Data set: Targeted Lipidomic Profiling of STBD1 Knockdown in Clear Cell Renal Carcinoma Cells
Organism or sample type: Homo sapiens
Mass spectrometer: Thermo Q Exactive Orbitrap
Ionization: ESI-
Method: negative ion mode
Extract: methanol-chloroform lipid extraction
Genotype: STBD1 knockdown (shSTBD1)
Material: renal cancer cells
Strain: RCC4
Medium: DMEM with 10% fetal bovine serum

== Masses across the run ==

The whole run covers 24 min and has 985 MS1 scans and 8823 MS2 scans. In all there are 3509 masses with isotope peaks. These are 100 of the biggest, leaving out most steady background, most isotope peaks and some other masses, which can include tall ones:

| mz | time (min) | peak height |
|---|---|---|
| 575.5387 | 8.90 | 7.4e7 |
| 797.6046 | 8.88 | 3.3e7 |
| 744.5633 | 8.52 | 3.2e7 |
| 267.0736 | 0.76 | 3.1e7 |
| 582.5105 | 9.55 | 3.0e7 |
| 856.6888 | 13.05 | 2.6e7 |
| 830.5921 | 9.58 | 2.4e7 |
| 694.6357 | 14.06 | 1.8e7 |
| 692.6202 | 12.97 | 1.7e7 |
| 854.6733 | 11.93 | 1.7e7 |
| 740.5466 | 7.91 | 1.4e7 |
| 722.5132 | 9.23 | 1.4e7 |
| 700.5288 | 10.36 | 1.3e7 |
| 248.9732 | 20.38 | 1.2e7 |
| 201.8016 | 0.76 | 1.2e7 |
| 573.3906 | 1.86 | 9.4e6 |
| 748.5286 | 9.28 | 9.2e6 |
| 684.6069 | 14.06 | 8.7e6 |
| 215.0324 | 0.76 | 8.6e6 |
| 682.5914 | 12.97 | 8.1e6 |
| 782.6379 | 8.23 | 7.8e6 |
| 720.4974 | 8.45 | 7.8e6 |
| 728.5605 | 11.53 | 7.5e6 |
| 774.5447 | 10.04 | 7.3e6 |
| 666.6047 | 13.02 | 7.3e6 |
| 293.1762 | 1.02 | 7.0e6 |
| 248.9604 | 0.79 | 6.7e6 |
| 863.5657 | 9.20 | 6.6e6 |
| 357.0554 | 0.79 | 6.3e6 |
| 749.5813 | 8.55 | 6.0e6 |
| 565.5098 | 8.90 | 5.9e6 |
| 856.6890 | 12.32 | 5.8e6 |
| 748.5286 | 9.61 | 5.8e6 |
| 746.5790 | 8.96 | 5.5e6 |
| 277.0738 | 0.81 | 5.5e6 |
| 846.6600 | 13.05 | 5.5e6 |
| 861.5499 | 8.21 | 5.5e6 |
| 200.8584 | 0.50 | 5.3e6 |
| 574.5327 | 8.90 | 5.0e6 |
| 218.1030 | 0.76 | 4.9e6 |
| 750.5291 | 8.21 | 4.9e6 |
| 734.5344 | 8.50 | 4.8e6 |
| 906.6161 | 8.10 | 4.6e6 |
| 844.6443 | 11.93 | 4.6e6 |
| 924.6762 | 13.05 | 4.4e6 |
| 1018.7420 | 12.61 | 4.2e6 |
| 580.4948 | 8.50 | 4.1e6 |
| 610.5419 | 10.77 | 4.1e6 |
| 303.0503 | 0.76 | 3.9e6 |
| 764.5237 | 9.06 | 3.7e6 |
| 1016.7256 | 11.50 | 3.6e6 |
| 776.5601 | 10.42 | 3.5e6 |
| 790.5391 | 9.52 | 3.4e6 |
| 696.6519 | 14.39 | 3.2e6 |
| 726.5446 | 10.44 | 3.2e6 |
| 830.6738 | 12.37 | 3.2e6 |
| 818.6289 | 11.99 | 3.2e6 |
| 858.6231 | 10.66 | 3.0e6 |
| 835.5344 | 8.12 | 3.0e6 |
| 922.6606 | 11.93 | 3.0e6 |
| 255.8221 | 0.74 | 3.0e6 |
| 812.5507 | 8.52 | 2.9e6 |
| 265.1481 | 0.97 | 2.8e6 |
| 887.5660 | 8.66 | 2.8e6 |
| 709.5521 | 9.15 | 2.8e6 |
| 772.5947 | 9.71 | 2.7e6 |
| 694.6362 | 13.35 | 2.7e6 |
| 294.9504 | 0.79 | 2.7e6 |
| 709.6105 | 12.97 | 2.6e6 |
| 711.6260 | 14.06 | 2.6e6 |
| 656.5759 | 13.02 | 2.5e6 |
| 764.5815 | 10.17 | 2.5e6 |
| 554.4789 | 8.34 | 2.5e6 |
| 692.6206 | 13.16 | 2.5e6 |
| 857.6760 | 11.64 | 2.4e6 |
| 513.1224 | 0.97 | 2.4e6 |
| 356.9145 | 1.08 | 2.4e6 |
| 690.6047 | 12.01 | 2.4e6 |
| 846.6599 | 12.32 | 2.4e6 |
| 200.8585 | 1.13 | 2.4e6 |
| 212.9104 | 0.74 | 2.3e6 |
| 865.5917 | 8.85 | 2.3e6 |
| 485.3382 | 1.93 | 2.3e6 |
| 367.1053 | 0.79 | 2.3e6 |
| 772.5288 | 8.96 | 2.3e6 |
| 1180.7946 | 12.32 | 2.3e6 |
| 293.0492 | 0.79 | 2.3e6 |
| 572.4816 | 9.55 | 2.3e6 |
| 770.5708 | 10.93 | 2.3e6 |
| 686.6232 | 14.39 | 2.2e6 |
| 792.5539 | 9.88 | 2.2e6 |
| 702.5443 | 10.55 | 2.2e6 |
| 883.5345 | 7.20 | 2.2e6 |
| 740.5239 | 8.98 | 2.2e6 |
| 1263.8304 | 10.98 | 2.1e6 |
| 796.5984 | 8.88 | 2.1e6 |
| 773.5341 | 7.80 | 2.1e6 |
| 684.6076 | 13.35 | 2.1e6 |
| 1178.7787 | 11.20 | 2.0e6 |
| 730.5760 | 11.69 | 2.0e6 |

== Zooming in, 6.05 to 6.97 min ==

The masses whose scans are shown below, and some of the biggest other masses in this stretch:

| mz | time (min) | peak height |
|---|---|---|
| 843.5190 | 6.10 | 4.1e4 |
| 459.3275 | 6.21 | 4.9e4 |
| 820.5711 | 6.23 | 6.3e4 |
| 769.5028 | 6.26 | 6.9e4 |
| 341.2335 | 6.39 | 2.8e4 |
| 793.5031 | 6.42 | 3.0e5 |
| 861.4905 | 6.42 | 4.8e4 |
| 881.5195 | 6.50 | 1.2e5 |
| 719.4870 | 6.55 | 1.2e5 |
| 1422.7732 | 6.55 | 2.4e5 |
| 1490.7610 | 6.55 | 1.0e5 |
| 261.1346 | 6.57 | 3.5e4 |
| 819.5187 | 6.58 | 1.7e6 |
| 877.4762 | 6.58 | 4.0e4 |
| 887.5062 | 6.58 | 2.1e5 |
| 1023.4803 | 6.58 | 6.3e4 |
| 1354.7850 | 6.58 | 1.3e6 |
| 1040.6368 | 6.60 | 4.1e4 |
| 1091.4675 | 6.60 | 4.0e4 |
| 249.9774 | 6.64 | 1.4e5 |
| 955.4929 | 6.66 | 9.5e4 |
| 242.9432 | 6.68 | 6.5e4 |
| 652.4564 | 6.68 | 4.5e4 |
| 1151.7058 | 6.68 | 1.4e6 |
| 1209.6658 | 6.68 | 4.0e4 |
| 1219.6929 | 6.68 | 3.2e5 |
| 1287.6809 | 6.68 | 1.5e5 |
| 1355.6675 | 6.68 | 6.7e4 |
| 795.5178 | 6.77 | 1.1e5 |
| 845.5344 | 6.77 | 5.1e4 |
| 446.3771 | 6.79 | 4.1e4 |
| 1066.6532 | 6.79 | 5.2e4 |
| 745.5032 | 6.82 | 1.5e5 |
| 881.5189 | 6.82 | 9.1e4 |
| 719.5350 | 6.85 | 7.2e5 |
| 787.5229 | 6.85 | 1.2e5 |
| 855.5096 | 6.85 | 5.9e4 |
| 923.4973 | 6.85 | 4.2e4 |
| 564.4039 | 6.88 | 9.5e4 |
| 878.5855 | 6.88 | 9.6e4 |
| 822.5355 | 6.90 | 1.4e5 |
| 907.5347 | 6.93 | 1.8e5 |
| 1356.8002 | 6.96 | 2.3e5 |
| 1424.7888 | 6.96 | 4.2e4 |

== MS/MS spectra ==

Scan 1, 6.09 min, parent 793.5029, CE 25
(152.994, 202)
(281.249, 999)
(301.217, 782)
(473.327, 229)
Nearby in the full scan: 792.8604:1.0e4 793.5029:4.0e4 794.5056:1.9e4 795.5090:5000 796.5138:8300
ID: Assigned product ions: 473.327 C29H45O5-, 301.217 C20H29O2-, 281.249 C18H33O2-. Best ion formula, uncertain: C44H74O10P-.

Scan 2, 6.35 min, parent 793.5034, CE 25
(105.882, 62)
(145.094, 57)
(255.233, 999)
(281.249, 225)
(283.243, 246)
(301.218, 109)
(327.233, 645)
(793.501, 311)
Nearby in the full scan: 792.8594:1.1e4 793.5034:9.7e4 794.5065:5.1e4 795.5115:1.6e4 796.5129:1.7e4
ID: Assigned ions: 327.233 C22H31O2-, 255.233 C16H31O2-. Likely formula C44H75O10P ([M-H]-, ion C44H74O10P-). Confidence 1.00. Likely class: Glycerophospholipids.

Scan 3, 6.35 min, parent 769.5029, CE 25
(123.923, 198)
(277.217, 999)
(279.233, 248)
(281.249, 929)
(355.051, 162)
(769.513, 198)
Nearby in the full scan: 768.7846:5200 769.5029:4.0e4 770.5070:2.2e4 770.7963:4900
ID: Likely formula C42H75O10P ([M-H]-, ion C42H74O10P-). Confidence 0.94. Likely class: Glycerophospholipids.

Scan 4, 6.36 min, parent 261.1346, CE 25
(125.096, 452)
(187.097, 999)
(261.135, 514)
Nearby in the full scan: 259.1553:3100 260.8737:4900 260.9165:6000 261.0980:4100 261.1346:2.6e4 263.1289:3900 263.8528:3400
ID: The ion is C12H21O6-. Confidence 1.00. Likely class: Hydroxy acids and derivatives.

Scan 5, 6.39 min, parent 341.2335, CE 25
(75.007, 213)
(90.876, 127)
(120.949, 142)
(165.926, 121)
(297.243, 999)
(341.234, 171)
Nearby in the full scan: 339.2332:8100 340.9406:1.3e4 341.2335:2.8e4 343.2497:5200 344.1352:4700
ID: The ion is C19H33O5-. Confidence 0.94.

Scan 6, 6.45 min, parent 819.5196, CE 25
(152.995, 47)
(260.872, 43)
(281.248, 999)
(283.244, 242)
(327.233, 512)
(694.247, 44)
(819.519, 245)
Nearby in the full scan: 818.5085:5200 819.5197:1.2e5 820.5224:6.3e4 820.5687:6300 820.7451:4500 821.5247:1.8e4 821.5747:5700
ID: phosphatidylglycerol (or its isomer BMP); PG 18:1_22:6; C46H77O10P; [M-H]-. Chain lengths come from the fragments; sn-positions and double-bond positions are open.

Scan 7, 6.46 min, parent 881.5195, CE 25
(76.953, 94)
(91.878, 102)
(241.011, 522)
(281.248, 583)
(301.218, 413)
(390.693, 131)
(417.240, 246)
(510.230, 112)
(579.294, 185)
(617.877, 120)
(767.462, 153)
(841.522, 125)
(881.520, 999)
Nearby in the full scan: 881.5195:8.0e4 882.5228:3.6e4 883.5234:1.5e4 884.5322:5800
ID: Lipid: PI 18:1_20:5 (C47H79O13P, [M-H]-). Double-bond positions are not determined.

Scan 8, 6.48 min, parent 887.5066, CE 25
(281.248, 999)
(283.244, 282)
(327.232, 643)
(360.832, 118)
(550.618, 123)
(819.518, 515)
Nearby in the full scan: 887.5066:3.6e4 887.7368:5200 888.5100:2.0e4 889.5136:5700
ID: Appears at about the same time as scan 6, and together they fit one molecule, C46H77O10P, as [M-H]- there and [M-H+HCOONa]- here. The ion is then C47H77NaO12P-.

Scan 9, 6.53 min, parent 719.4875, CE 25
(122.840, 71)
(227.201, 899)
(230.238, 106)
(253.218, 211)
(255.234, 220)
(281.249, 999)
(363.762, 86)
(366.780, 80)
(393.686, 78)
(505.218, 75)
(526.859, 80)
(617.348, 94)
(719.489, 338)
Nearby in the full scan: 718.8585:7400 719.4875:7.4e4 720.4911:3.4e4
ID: Likely formula C38H73O10P ([M-H]-, ion C38H72O10P-). Confidence 0.84. Likely class: Glycerophospholipids. A better scan would help confirm this.

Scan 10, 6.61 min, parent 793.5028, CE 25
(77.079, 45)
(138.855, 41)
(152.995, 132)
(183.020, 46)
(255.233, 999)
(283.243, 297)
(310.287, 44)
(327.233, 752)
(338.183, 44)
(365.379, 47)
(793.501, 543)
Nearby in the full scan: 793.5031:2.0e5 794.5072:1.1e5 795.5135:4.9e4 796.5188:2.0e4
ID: Peaks explained: 365.379 C25H49O-, 327.233 C22H31O2-, 283.243 C21H31-, 255.233 C16H31O2-, 152.995 C3H6O5P-. Lipid: PG 16:0_22:6 (C44H75O10P, [M-H]-). Double-bond positions are not determined.

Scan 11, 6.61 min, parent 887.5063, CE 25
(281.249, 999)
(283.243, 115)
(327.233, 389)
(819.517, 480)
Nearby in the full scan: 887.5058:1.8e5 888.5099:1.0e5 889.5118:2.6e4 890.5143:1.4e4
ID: Appears at about the same time as scan 6, and the two masses fit one molecule, C46H77O10P, as [M-H]- there and [M-H+HCOONa]- here. So this ion is probably C47H77NaO12P-.

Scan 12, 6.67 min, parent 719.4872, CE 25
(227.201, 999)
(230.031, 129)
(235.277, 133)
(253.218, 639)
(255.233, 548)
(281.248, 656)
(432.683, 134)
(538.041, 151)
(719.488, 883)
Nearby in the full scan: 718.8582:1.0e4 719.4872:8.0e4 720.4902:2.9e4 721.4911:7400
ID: Likely formula C38H73O10P ([M-H]-, ion C38H72O10P-). Confidence 0.99. Likely class: Glycerophospholipids.

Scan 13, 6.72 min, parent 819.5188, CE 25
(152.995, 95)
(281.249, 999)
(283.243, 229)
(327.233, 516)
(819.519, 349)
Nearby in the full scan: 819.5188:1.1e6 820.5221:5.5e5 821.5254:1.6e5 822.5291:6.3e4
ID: PG 18:1_22:6, C46H77O10P, [M-H]-; phosphatidylglycerol (or its isomer BMP) by its class-specific fragments. Double-bond positions are not determined.

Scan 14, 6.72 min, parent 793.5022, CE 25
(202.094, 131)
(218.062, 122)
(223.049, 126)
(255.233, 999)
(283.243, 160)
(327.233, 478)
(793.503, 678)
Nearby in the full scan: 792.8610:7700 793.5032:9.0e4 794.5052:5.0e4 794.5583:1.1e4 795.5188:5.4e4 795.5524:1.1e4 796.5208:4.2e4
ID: Fragment formulas: 327.233 C22H31O2-, 283.243 C21H31-, 255.233 C16H31O2-. Best ion formula, uncertain: C44H74O10P-.

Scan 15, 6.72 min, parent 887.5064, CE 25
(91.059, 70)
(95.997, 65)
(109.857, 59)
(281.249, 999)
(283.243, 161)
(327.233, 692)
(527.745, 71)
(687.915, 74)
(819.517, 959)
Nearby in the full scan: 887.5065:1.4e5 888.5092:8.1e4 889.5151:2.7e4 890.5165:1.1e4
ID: This mass peaks at the same time as that of scan 6, and together they fit one molecule, C46H77O10P, as [M-H]- there and [M-H+HCOONa]- here. That would make the ion C47H77NaO12P-.

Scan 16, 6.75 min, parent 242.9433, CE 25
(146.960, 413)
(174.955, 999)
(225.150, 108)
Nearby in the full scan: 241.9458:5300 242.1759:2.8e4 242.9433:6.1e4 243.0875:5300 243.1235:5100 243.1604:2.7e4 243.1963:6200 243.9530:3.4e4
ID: Likely inorganic or metal-containing ion. A better scan would help confirm this. Confidence 0.78.

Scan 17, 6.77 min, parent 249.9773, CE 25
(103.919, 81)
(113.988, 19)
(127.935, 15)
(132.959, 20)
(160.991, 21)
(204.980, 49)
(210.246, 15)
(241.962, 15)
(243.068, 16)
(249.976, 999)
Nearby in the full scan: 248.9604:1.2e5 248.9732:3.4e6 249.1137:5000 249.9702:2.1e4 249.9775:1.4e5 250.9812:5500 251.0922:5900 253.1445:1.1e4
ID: Likely inorganic or metal-containing ion. A better scan would help confirm this. Confidence 0.78.

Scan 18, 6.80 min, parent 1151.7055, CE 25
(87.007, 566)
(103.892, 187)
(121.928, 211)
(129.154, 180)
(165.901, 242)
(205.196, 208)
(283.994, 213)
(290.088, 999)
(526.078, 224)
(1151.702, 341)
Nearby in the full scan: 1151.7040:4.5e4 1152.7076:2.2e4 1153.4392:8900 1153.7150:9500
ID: Tentatively GM3 d18:1/16:0, CCCCCCCCCCCCCC=CC(O)C(COC1OC(CO)C(OC2OC(CO)C(O)C(OC3(C(=O)O)CC(O)C(NC(C)=O)C(C(O)C(O)CO)O3)C2O)C(O)C1O)NC(=O)CCCCCCCCCCCCCCC or a related isomer (C57H104N2O21, [M-H]-).

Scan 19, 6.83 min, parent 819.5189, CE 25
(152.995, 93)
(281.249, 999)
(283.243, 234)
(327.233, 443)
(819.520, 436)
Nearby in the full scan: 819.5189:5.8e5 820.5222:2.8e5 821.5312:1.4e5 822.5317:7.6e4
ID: Peaks explained: 327.233 C22H31O2-, 283.243 C21H31-, 281.249 C18H33O2-. The fragments point to phosphatidylglycerol (or its isomer BMP): PG 18:1_22:6, C46H77O10P, [M-H]-. Double-bond positions are not determined.

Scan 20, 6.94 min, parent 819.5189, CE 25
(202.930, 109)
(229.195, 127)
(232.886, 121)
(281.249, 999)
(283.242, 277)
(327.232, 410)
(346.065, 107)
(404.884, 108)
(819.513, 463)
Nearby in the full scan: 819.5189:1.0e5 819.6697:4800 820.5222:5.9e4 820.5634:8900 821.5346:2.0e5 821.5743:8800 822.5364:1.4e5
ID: Fragments: 327.232 C22H31O2-, 281.249 C18H33O2-, 229.195 C17H25-. Likely formula C46H77O10P ([M-H]-, ion C46H76O10P-). Confidence 0.98. Likely class: Glycerophospholipids.

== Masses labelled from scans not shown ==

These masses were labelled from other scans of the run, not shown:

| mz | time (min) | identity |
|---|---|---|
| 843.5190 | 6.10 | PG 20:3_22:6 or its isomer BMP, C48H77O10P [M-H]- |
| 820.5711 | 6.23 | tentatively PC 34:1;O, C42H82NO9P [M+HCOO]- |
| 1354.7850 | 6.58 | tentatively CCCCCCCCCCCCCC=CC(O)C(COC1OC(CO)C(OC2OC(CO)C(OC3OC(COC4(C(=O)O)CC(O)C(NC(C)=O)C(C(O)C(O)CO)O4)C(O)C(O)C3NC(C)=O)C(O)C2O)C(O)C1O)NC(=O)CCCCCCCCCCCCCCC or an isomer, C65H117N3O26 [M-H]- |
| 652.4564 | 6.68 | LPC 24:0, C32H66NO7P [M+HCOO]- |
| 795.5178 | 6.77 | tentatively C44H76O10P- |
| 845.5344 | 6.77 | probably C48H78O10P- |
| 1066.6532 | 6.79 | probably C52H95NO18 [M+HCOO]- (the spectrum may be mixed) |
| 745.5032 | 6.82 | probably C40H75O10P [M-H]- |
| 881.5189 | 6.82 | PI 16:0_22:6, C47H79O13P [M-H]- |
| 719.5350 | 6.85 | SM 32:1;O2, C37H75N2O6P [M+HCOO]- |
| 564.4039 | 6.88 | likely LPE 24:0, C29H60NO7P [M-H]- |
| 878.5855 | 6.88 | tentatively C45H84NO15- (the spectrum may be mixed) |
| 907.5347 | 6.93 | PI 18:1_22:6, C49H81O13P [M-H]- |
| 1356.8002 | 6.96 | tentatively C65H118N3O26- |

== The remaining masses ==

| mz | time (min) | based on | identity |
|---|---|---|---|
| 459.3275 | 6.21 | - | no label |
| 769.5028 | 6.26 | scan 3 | probably C42H75O10P [M-H]- |
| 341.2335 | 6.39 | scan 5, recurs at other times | C19H33O5- (perhaps background, or a peak's tail) |
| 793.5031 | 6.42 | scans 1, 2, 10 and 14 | PG 16:0_22:6 or its isomer BMP, C44H75O10P [M-H]- |
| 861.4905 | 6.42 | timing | probably [M-H+HCOONa]- of the molecule that gives 793.5031 (PG 16:0_22:6 or its isomer BMP) |
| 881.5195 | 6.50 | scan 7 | PI 18:1_20:5, C47H79O13P [M-H]- |
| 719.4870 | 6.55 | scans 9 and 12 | probably C38H73O10P [M-H]- |
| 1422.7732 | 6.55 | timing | probably [M-H+HCOONa]- of the molecule that gives 1354.7850 (C65H117N3O26) |
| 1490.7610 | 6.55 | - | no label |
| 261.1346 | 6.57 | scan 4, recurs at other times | C12H21O6- (perhaps background, or a peak's tail) |
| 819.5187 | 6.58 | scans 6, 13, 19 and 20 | PG 18:1_22:6 or its isomer BMP, C46H77O10P [M-H]- |
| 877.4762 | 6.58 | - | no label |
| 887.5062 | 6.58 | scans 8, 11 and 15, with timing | probably [M-H+HCOONa]- of the molecule that gives 819.5187 (PG 18:1_22:6 or its isomer BMP) |
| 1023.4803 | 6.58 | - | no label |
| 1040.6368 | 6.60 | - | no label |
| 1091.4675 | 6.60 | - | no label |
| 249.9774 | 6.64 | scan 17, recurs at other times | probably an inorganic or metal-containing ion (perhaps background, or a peak's tail) |
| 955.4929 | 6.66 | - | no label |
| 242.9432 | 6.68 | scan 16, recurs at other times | probably an inorganic or metal-containing ion (perhaps background, or a peak's tail) |
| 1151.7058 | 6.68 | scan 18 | tentatively GM3 d18:1/16:0 or an isomer, C57H104N2O21 [M-H]- |
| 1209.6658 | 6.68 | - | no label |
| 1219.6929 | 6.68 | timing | probably [M-H+HCOONa]- of the molecule that gives 1151.7058 (tentatively GM3 d18:1/16:0 or an isomer) |
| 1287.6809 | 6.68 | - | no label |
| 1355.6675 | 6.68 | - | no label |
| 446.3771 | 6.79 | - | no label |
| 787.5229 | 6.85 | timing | probably [M+HCOO+HCOONa]- of the molecule that gives 719.5350 (SM 32:1;O2) |
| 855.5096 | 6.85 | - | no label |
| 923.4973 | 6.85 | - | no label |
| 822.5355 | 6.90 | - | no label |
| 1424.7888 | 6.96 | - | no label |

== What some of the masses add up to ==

- At 6.42 min, 2 masses probably come from one molecule, PG 16:0_22:6 or its isomer BMP (C44H75O10P): 793.5031 [M-H]- and 861.4905 [M-H+HCOONa]-.
- At 6.58 min, 2 masses probably come from one molecule, PG 18:1_22:6 or its isomer BMP (C46H77O10P): 819.5187 [M-H]- and 887.5062 [M-H+HCOONa]-.
- At 6.58 min, 2 masses probably come from one molecule, tentatively CCCCCCCCCCCCCC=CC(O)C(COC1OC(CO)C(OC2OC(CO)C(OC3OC(COC4(C(=O)O)CC(O)C(NC(C)=O)C(C(O)C(O)CO)O4)C(O)C(O)C3NC(C)=O)C(O)C2O)C(O)C1O)NC(=O)CCCCCCCCCCCCCCC or an isomer (C65H117N3O26): 1354.7850 [M-H]- and 1422.7732 [M-H+HCOONa]-.
- At 6.68 min, 2 masses probably come from one molecule, tentatively GM3 d18:1/16:0 or an isomer (C57H104N2O21): 1151.7058 [M-H]- and 1219.6929 [M-H+HCOONa]-.
- At 6.85 min, 2 masses probably come from one molecule, SM 32:1;O2 (C37H75N2O6P): 719.5350 [M+HCOO]- and 787.5229 [M+HCOO+HCOONa]-.